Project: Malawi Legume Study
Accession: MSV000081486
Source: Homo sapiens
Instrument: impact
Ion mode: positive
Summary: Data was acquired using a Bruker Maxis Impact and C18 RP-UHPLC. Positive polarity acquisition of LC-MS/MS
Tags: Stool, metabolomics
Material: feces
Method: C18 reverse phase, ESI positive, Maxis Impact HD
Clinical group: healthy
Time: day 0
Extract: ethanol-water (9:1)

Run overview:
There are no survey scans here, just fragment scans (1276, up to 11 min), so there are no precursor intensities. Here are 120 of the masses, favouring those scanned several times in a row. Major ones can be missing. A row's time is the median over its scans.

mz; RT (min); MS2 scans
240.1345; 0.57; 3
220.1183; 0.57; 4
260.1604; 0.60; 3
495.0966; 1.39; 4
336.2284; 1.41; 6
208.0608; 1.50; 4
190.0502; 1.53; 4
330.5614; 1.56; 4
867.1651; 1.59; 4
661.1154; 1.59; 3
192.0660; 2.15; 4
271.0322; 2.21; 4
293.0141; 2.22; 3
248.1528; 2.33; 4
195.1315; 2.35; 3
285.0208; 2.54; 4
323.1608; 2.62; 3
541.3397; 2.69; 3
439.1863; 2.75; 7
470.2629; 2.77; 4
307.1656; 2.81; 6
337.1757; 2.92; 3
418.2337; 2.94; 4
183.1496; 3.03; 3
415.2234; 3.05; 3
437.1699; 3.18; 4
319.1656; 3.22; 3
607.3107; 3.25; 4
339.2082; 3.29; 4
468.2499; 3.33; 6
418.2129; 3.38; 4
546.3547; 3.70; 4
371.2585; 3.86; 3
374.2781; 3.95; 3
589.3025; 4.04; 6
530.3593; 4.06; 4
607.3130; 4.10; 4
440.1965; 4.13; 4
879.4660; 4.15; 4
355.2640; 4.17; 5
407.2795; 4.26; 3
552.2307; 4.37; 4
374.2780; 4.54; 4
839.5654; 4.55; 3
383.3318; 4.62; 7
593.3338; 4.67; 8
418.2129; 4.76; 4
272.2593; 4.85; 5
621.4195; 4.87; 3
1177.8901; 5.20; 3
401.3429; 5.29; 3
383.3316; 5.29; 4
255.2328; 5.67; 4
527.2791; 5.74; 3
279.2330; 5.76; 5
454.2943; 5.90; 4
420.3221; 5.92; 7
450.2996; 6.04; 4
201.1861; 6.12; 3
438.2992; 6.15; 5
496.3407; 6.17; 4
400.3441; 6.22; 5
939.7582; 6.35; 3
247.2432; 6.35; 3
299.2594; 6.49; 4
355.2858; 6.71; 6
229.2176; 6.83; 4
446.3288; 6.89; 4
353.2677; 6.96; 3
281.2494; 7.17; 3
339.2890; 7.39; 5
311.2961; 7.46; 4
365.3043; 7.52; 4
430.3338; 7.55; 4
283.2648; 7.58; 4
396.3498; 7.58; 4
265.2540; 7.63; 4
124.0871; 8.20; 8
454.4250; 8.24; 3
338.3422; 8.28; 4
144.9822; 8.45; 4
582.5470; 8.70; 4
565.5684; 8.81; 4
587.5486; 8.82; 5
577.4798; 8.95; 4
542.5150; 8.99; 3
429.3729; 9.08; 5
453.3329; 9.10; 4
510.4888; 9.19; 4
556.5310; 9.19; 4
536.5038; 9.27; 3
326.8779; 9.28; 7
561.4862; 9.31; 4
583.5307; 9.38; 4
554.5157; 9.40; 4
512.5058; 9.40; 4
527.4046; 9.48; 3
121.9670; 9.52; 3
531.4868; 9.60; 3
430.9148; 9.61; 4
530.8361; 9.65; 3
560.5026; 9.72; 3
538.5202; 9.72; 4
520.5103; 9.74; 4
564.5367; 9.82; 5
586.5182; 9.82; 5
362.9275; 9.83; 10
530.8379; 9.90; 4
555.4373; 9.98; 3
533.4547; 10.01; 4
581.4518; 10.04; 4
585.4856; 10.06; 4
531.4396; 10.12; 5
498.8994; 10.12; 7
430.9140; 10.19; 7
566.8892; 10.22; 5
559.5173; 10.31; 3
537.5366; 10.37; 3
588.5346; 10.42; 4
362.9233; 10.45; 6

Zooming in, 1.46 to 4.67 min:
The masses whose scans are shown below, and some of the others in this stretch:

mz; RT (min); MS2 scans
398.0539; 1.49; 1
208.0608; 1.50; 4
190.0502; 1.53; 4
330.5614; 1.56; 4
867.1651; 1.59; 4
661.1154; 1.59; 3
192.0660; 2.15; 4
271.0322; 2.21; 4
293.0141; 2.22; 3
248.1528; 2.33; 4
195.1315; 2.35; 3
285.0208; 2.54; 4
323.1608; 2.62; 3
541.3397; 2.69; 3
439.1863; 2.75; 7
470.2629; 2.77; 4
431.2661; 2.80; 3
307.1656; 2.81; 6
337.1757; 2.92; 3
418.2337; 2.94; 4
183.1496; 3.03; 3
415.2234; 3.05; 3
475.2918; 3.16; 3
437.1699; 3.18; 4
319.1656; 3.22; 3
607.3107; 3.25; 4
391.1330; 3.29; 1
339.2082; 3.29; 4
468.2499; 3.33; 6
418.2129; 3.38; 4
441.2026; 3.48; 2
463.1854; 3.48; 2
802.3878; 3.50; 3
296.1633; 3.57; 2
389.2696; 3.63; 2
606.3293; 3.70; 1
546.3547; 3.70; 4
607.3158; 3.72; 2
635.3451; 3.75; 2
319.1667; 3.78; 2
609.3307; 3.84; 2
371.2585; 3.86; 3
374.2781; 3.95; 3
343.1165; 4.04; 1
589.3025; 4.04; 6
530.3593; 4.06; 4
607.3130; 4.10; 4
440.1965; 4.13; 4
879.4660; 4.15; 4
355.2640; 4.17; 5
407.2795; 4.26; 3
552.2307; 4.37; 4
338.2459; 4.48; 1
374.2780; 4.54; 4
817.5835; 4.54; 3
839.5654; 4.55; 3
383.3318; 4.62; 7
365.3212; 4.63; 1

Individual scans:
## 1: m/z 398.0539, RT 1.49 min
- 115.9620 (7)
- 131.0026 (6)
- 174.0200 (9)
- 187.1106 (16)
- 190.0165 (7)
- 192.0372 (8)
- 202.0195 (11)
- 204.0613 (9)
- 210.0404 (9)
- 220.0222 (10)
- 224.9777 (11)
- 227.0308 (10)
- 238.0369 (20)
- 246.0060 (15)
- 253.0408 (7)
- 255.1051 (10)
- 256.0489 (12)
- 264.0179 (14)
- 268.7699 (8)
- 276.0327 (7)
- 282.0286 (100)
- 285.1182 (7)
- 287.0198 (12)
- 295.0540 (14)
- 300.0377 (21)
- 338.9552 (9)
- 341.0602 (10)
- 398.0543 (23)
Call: Unassigned.

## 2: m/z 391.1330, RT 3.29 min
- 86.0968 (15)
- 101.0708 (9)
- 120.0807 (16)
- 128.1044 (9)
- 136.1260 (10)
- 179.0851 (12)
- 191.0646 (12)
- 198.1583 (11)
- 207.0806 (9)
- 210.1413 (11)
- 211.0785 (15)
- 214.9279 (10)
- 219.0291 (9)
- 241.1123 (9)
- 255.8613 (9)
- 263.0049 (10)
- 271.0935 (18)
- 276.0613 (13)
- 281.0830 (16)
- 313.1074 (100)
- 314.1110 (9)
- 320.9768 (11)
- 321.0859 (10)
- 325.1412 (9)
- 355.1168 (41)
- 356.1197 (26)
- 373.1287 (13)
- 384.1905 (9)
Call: Small ions: 120.0807 C8H10N+, 101.0708 C4H9N2O+, 86.0968 C5H12N+. Possible markers: 120.0807 (phenylalanine immonium), 86.0968 (leucine or isoleucine immonium).

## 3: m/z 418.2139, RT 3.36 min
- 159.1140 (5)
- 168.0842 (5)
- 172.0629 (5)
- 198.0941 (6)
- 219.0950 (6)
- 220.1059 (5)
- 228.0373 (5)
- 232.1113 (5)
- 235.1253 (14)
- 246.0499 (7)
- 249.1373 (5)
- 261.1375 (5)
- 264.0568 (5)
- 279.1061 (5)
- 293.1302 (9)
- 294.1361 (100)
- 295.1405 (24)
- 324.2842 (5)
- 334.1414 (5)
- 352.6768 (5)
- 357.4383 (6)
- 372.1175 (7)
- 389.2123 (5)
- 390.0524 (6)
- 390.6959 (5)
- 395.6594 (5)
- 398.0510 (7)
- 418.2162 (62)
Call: Best ion formula, uncertain: C25H28N3O3+. Confidence 0.57.
Fragment ions: 418.2162 = C25H28N3O3+ precursor | 334.1414 = C21H20NO3+ | 294.1361 = C18H18N2O2+• | 261.1375 = C18H17N2+ | 249.1373 = C17H17N2+ | 232.1113 = C17H14N+ | 159.1140 = C7H15N2O2+

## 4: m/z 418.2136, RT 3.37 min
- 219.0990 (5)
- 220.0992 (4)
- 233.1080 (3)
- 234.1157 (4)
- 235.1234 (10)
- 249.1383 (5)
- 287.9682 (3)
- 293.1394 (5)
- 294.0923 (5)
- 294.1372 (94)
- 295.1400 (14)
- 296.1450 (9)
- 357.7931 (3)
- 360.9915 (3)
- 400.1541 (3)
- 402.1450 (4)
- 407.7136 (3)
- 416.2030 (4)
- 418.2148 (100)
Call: Best ion formula, uncertain: C25H28N3O3+. This scan alone may not settle the call. Confidence 0.81.
Chance of each structure: Milveterol, O=CNc1cc(C(O)CNCCc2ccc(NCC(O)c3ccccc3)cc2)ccc1O as [M+H-H2O]+, p=9% | CCc1cc(C(=O)OOCc2ccccc2)c(C)nc1-c1ccc2c(ccn2C)c1 as [M+NH4]+, p=3% | something else, p=88%
Fragment ions: 418.2148 = C25H28N3O3+ precursor | 296.1450 = C22H18N+ | 294.1372 = C18H18N2O2+• | 249.1383 = C17H17N2+ | 235.1234 = C16H15N2+

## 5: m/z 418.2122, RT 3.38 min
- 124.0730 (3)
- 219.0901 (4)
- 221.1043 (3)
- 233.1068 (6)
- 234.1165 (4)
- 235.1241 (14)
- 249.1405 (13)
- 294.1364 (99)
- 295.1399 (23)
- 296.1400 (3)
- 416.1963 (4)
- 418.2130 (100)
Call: Best ion formula, uncertain: C25H28N3O3+. This scan alone may not settle the call. Confidence 0.73.
Fragment ions: 418.2130 = C25H28N3O3+ precursor | 294.1364 = C18H18N2O2+• | 249.1405 = C17H17N2+ | 235.1241 = C16H15N2+ | 233.1068 = C16H13N2+ | 219.0901 = C15H11N2+

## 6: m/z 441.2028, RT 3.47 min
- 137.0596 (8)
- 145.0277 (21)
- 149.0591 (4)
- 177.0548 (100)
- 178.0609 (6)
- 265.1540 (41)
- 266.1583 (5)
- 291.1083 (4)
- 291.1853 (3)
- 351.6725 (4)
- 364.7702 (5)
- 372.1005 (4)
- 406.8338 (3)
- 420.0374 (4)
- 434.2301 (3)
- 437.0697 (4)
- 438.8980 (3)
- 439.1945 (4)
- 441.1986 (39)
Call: Formula C24H28N2O6, ion [M+H]+. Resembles Diferuloyl putrescine (COc1cc(C=CC(=O)NCCCCNC(=O)C=Cc2ccc(O)c(OC)c2)ccc1O) but not peak for peak; possibly an isomer.
Fragment ions: 265.1540 = C14H21N2O3+ | 177.0548 = C10H9O3+ | 149.0591 = C9H9O2+ | 145.0277 = C9H5O2+

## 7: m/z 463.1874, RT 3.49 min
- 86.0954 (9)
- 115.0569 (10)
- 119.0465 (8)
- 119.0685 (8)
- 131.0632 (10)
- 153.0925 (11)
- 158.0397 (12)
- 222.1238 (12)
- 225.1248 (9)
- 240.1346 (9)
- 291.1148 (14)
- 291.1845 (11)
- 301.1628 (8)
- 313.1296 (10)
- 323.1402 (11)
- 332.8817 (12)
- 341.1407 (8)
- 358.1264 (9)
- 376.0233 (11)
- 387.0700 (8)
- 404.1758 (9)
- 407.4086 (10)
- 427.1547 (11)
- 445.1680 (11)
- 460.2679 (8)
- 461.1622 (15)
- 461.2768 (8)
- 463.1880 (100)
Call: Comes out with scan 6, and together they fit one molecule, C24H28N2O6, as [M+H]+ there and [M+Na]+ here. That would make the ion C24H28N2NaO6+.

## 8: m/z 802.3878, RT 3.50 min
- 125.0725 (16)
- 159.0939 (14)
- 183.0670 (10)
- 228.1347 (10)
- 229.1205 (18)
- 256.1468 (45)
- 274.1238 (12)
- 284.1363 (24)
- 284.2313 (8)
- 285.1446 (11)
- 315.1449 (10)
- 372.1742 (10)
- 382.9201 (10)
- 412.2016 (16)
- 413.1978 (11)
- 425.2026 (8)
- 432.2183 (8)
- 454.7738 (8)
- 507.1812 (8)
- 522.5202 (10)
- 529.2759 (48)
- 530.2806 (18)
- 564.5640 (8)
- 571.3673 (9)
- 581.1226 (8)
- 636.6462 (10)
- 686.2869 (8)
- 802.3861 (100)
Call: C40H52N9O9+; most likely C40H51N9O9 as [M+H]+. No structure assigned. This scan alone may not settle the call. Confidence 0.83.
Chance of each structure for C40H51N9O9 [M+H]+: CC(C)C(NC(=O)C(CCC(N)=O)NC(=O)C(Cc1c[nH]c2ccccc12)NC(=O)C1CCCN1C(=O)C(Cc1c[nH]c2ccccc12)NC(=O)C(N)CO)C(=O)O (in silico), p=14% | something else, p=86%
Fragment ions: 802.3861 = C40H52N9O9+ precursor | 228.1347 = C10H18N3O3+ | 183.0670 = C10H7N4+

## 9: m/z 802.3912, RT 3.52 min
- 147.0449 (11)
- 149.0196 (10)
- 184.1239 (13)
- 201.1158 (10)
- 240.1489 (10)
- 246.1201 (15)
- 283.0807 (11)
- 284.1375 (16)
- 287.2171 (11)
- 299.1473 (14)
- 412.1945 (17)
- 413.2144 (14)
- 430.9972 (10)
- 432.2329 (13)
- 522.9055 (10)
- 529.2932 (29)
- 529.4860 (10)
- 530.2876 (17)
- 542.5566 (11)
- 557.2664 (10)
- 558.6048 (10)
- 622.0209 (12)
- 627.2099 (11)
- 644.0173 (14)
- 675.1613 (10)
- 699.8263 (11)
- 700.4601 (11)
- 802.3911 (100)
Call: C40H52N9O9+; most likely C40H51N9O9 as [M+H]+. No structure assigned. This scan alone may not settle the call. Confidence 0.85.
Chance of each structure for C40H51N9O9 [M+H]+: CC(C)C(NC(=O)C(CCC(N)=O)NC(=O)C(Cc1c[nH]c2ccccc12)NC(=O)C1CCCN1C(=O)C(Cc1c[nH]c2ccccc12)NC(=O)C(N)CO)C(=O)O (in silico), p=14% | something else, p=86%
Fragment ions: 802.3911 = C40H52N9O9+ precursor | 627.2099 = C33H31N4O9+ | 240.1489 = C15H18N3+ | 201.1158 = C13H15NO+• | 184.1239 = C14H16+• | 147.0449 = C9H7O2+

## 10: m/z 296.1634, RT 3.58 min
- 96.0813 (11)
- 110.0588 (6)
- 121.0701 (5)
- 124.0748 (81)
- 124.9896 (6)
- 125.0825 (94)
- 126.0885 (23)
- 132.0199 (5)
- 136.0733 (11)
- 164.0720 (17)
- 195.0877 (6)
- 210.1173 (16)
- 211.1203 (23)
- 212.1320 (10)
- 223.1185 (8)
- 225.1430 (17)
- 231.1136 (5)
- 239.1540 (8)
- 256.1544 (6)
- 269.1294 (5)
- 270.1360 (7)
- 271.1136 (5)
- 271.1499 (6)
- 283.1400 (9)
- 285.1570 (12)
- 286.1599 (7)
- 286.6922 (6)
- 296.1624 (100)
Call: Best ion formula, uncertain: C19H22NO2+. This scan alone may not settle the call. Confidence 0.79.
Fragment ions: 296.1624 = C19H22NO2+ precursor | 124.0748 = C7H10NO+ | 110.0588 = C6H8NO+ | 96.0813 = C6H10N+

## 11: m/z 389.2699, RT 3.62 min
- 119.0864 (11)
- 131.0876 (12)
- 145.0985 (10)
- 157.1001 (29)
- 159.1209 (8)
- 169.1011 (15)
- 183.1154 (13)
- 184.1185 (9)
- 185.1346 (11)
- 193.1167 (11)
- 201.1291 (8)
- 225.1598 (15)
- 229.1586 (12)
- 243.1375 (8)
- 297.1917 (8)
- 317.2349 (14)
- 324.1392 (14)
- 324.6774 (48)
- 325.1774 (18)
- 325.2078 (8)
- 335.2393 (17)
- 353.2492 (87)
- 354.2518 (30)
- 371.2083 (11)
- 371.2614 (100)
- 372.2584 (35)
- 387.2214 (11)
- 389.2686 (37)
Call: Composition C24H37O4+; not identified further.

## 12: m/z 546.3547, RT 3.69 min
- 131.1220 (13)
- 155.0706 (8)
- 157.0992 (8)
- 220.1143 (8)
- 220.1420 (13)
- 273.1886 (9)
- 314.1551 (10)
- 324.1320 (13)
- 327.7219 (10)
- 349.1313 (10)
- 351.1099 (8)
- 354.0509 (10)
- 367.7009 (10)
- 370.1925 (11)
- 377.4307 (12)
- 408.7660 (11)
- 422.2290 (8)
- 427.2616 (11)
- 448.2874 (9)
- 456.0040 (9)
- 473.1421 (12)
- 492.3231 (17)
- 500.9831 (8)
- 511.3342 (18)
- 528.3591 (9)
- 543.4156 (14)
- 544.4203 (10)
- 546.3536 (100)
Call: Composition C30H48N3O6+; not identified further. This scan alone may not settle the call.

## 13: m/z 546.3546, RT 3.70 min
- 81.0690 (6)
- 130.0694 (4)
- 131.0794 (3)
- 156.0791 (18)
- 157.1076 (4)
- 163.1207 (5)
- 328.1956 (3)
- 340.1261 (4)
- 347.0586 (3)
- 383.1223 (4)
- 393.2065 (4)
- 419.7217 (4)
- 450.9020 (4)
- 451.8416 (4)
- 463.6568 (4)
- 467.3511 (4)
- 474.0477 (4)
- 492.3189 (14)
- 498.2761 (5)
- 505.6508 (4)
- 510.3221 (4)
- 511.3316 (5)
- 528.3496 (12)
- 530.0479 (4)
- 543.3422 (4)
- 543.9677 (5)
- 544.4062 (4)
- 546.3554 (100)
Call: Composition C30H48N3O6+; not identified further. This scan alone may not settle the call.

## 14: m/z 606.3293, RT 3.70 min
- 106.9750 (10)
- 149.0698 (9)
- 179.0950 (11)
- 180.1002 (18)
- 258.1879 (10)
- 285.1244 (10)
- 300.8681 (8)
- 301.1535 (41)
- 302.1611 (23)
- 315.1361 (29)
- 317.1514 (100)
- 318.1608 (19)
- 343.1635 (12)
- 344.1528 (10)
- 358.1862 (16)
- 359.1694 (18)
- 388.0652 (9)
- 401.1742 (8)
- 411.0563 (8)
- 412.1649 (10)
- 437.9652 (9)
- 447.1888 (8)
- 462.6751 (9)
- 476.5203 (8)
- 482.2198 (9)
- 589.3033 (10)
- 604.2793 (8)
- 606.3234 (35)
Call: Unknown.

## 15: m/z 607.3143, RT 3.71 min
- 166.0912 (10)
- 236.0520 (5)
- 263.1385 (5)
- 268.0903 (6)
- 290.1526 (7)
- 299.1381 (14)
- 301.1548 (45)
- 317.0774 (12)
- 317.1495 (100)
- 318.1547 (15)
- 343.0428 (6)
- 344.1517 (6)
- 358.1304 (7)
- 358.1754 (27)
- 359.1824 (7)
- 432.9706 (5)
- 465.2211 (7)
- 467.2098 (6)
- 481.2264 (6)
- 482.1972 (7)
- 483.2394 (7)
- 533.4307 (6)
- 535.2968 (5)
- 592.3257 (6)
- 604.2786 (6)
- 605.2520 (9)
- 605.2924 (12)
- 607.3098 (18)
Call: Best ion formula, uncertain: C33H43N4O7+. This spectrum alone may not be enough to confirm it. Confidence 0.54.
Fragment ions: 607.3098 = C33H43N4O7+ precursor | 483.2394 = C28H35O7+ | 482.1972 = C30H28NO5+ | 359.1824 = C16H27N2O7+ | 358.1754 = C19H24N3O4+ | 358.1304 = C19H20NO6+ | 317.1495 = C17H21N2O4+ | 317.0774 = C15H13N2O6+ | 301.1548 = C17H21N2O3+ | 299.1381 = C17H19N2O3+ | 263.1385 = C14H19N2O3+ | 236.0520 = C6H10N3O7+

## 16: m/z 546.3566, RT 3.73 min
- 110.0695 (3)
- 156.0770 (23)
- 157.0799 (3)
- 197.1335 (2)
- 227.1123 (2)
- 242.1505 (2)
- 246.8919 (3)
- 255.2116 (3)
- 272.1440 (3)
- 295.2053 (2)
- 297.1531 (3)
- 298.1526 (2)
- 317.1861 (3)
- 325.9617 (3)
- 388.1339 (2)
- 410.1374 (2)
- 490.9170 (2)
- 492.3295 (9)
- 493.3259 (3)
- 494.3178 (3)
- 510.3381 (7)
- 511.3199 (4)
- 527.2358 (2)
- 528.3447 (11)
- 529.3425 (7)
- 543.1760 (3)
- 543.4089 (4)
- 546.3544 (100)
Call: Tentatively His-CA, CC(CCC(=O)NC(Cc1cnc[nH]1)C(=O)O)C1CCC2C3C(O)CC4CC(O)CCC4(C)C3CC(O)C12C or a related isomer (C30H47N3O6, [M+H]+). Confidence 0.65. Class: Steroids and steroid derivatives.
Chance of each structure for C30H47N3O6 [M+H]+: His-CA, CC(CCC(=O)NC(Cc1cnc[nH]1)C(=O)O)C1CCC2C3C(O)CC4CC(O)CCC4(C)C3CC(O)C12C, p=10% | something else, p=90%
Fragment ions: 546.3544 = C30H48N3O6+ precursor | 528.3447 = C30H46N3O5+ | 511.3199 = C30H43N2O5+ | 494.3178 = C30H42N2O4+• | 493.3259 = C27H45N2O6+ | 492.3295 = C28H46NO6+ | 317.1861 = C18H25N2O3+ | 298.1526 = C14H22N2O5+• | 297.1531 = C22H19N+• | 295.2053 = C21H27O+ | 272.1440 = C20H18N+ | 255.2116 = C19H27+ | 242.1505 = C11H20N3O3+ | 197.1335 = C15H17+ | 156.0770 = C6H10N3O2+

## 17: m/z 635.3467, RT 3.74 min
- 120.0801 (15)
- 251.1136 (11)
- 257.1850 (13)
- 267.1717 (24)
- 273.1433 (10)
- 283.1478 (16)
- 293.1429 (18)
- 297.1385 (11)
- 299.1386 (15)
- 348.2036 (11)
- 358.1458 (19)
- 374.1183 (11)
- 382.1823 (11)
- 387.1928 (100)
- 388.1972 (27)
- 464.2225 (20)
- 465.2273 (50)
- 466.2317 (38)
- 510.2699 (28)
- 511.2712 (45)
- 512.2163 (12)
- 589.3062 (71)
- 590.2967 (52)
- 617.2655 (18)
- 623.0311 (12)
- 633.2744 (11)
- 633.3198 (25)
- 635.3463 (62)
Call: Neutral losses: C2H6O to 589.3062.

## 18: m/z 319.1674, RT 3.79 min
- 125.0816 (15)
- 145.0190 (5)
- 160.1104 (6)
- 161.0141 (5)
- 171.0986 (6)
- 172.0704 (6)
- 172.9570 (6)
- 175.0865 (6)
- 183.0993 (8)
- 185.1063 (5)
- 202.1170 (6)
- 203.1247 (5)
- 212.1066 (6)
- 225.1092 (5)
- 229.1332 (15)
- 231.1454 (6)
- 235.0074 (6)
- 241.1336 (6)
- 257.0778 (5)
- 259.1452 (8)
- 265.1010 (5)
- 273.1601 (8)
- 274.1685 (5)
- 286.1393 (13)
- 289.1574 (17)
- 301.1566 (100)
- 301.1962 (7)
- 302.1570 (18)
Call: Best ion formula, uncertain: C17H23N2O4+. Confidence 0.57.
Fragment ions: 301.1566 = C17H21N2O3+ | 273.1601 = C16H21N2O2+ | 259.1452 = C15H19N2O2+ | 241.1336 = C15H17N2O+ | 229.1332 = C14H17N2O+ | 212.1066 = C14H14NO+ | 185.1063 = C12H13N2+ | 175.0865 = C10H11N2O+

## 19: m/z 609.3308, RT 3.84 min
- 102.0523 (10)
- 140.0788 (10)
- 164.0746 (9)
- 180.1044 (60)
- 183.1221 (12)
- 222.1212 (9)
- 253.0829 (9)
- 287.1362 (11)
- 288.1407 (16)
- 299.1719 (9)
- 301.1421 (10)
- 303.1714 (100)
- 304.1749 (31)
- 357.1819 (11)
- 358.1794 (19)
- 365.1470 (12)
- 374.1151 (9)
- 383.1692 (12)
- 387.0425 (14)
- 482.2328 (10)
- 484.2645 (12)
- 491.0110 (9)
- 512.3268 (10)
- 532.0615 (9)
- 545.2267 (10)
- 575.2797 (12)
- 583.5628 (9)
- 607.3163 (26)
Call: Best ion formula, uncertain: C33H45N4O7+. This scan alone may not settle the call. Confidence 0.68.
Chance of each structure for C33H44N4O7 [M+H]+: CCC1=C(C)C(Cc2[nH]c(Cc3[nH]c(CC4NC(=O)C(C)=C4CCO)c(C)c3CCC(=O)O)c(CCC(=O)O)c2C)NC1=O, p=12% | something else, p=88%
Fragment ions: 482.2328 = C31H32NO4+ | 358.1794 = C24H24NO2+ | 357.1819 = C20H25N2O4+ | 303.1714 = C17H23N2O3+ | 299.1719 = C13H23N4O4+ | 288.1407 = C11H20N4O5+• | 253.0829 = C11H13N2O5+

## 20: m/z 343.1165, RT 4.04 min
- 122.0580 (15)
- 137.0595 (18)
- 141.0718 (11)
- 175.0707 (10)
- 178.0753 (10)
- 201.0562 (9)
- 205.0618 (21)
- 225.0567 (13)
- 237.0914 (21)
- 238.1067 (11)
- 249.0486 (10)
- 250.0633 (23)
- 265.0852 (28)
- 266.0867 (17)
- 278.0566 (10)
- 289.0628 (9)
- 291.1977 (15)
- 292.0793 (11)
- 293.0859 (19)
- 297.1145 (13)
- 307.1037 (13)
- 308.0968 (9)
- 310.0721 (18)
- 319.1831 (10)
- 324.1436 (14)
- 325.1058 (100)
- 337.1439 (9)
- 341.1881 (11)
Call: Composition C19H19O6+; not identified further. This scan alone may not settle the call. Confidence 0.91.
Fragment ions: 325.1058 = C19H17O5+ | 278.0566 = C17H10O4+• | 265.0852 = C17H13O3+ | 250.0633 = C16H10O3+• | 237.0914 = C16H13O2+ | 137.0595 = C8H9O2+

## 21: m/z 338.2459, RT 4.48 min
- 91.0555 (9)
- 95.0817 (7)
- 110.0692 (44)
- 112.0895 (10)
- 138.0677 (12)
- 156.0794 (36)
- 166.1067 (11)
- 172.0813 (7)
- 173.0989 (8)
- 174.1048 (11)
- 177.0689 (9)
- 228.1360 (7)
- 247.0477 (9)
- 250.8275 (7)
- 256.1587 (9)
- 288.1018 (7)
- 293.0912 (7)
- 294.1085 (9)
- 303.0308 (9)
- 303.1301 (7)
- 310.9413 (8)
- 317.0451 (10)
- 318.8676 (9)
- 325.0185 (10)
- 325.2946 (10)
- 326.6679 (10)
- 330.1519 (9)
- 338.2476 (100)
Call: Best ion formula, uncertain: C18H32N3O3+.

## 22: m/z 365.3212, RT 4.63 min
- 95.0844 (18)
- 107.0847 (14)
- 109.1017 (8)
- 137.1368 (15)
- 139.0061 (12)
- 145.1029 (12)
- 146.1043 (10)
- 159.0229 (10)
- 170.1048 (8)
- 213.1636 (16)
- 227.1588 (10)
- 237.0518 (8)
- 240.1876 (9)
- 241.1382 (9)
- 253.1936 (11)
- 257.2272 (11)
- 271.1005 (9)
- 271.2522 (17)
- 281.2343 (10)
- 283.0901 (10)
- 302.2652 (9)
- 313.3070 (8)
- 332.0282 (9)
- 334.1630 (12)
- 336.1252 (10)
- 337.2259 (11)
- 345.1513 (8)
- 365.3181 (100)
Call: Best ion formula, uncertain: C27H41+. This ion alone may not settle the call.

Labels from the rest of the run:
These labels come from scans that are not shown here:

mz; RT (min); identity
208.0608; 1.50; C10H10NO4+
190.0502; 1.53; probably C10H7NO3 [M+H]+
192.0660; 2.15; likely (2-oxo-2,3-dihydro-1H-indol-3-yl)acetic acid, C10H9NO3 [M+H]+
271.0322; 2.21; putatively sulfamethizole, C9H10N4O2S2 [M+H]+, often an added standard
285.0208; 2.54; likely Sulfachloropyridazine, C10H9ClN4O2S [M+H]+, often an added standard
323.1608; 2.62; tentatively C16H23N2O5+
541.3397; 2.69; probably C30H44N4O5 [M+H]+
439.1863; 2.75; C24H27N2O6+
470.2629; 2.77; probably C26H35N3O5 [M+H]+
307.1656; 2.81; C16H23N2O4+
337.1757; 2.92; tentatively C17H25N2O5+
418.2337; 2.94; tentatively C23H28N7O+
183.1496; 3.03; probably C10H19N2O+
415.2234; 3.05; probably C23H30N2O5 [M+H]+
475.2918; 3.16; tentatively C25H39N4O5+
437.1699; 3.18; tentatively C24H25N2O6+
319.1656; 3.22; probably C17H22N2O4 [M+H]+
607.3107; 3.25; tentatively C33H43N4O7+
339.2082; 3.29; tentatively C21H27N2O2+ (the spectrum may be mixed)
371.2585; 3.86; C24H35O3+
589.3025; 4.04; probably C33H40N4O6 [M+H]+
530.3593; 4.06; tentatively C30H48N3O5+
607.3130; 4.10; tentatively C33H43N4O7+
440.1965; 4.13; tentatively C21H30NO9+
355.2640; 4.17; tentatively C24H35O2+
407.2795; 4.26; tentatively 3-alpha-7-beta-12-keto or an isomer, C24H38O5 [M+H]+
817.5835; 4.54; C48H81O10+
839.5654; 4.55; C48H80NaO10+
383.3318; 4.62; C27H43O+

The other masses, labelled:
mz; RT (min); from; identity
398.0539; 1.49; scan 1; unlabelled
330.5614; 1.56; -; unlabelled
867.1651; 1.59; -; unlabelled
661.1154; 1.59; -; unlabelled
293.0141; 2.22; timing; probably [M+Na]+ of the molecule that gives 271.0322 (putatively sulfamethizole), often an added standard
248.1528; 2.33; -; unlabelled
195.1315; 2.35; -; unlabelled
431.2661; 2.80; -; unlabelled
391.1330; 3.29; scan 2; unlabelled
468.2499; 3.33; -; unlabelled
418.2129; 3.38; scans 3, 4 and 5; tentatively C25H28N3O3+
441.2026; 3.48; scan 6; tentatively Diferuloyl putrescine or an isomer, C24H28N2O6 [M+H]+
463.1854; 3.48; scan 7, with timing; probably [M+Na]+ of the molecule that gives 441.2026 (tentatively Diferuloyl putrescine or an isomer)
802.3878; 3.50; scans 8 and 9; probably C40H51N9O9 [M+H]+
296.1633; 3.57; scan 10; tentatively C19H22NO2+
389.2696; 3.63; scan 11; probably C24H37O4+
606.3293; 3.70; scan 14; unlabelled
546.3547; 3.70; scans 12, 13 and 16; tentatively His-CA or an isomer, C30H47N3O6 [M+H]+
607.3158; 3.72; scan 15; tentatively C33H43N4O7+
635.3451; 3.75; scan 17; unlabelled
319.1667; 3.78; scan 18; tentatively C17H23N2O4+
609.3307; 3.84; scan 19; tentatively C33H45N4O7+
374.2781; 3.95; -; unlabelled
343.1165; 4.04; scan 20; probably C19H19O6+
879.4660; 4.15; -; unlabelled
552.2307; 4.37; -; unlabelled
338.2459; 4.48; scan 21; tentatively C18H32N3O3+
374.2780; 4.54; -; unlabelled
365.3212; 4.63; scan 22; tentatively C27H41+

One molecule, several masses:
- At 2.21 min, 2 masses probably come from one molecule, putatively sulfamethizole (C9H10N4O2S2), often an added standard: 271.0322 [M+H]+ and 293.0141 [M+Na]+.
- At 3.48 min, 2 masses probably come from one molecule, tentatively Diferuloyl putrescine or an isomer (C24H28N2O6): 441.2026 [M+H]+ and 463.1854 [M+Na]+.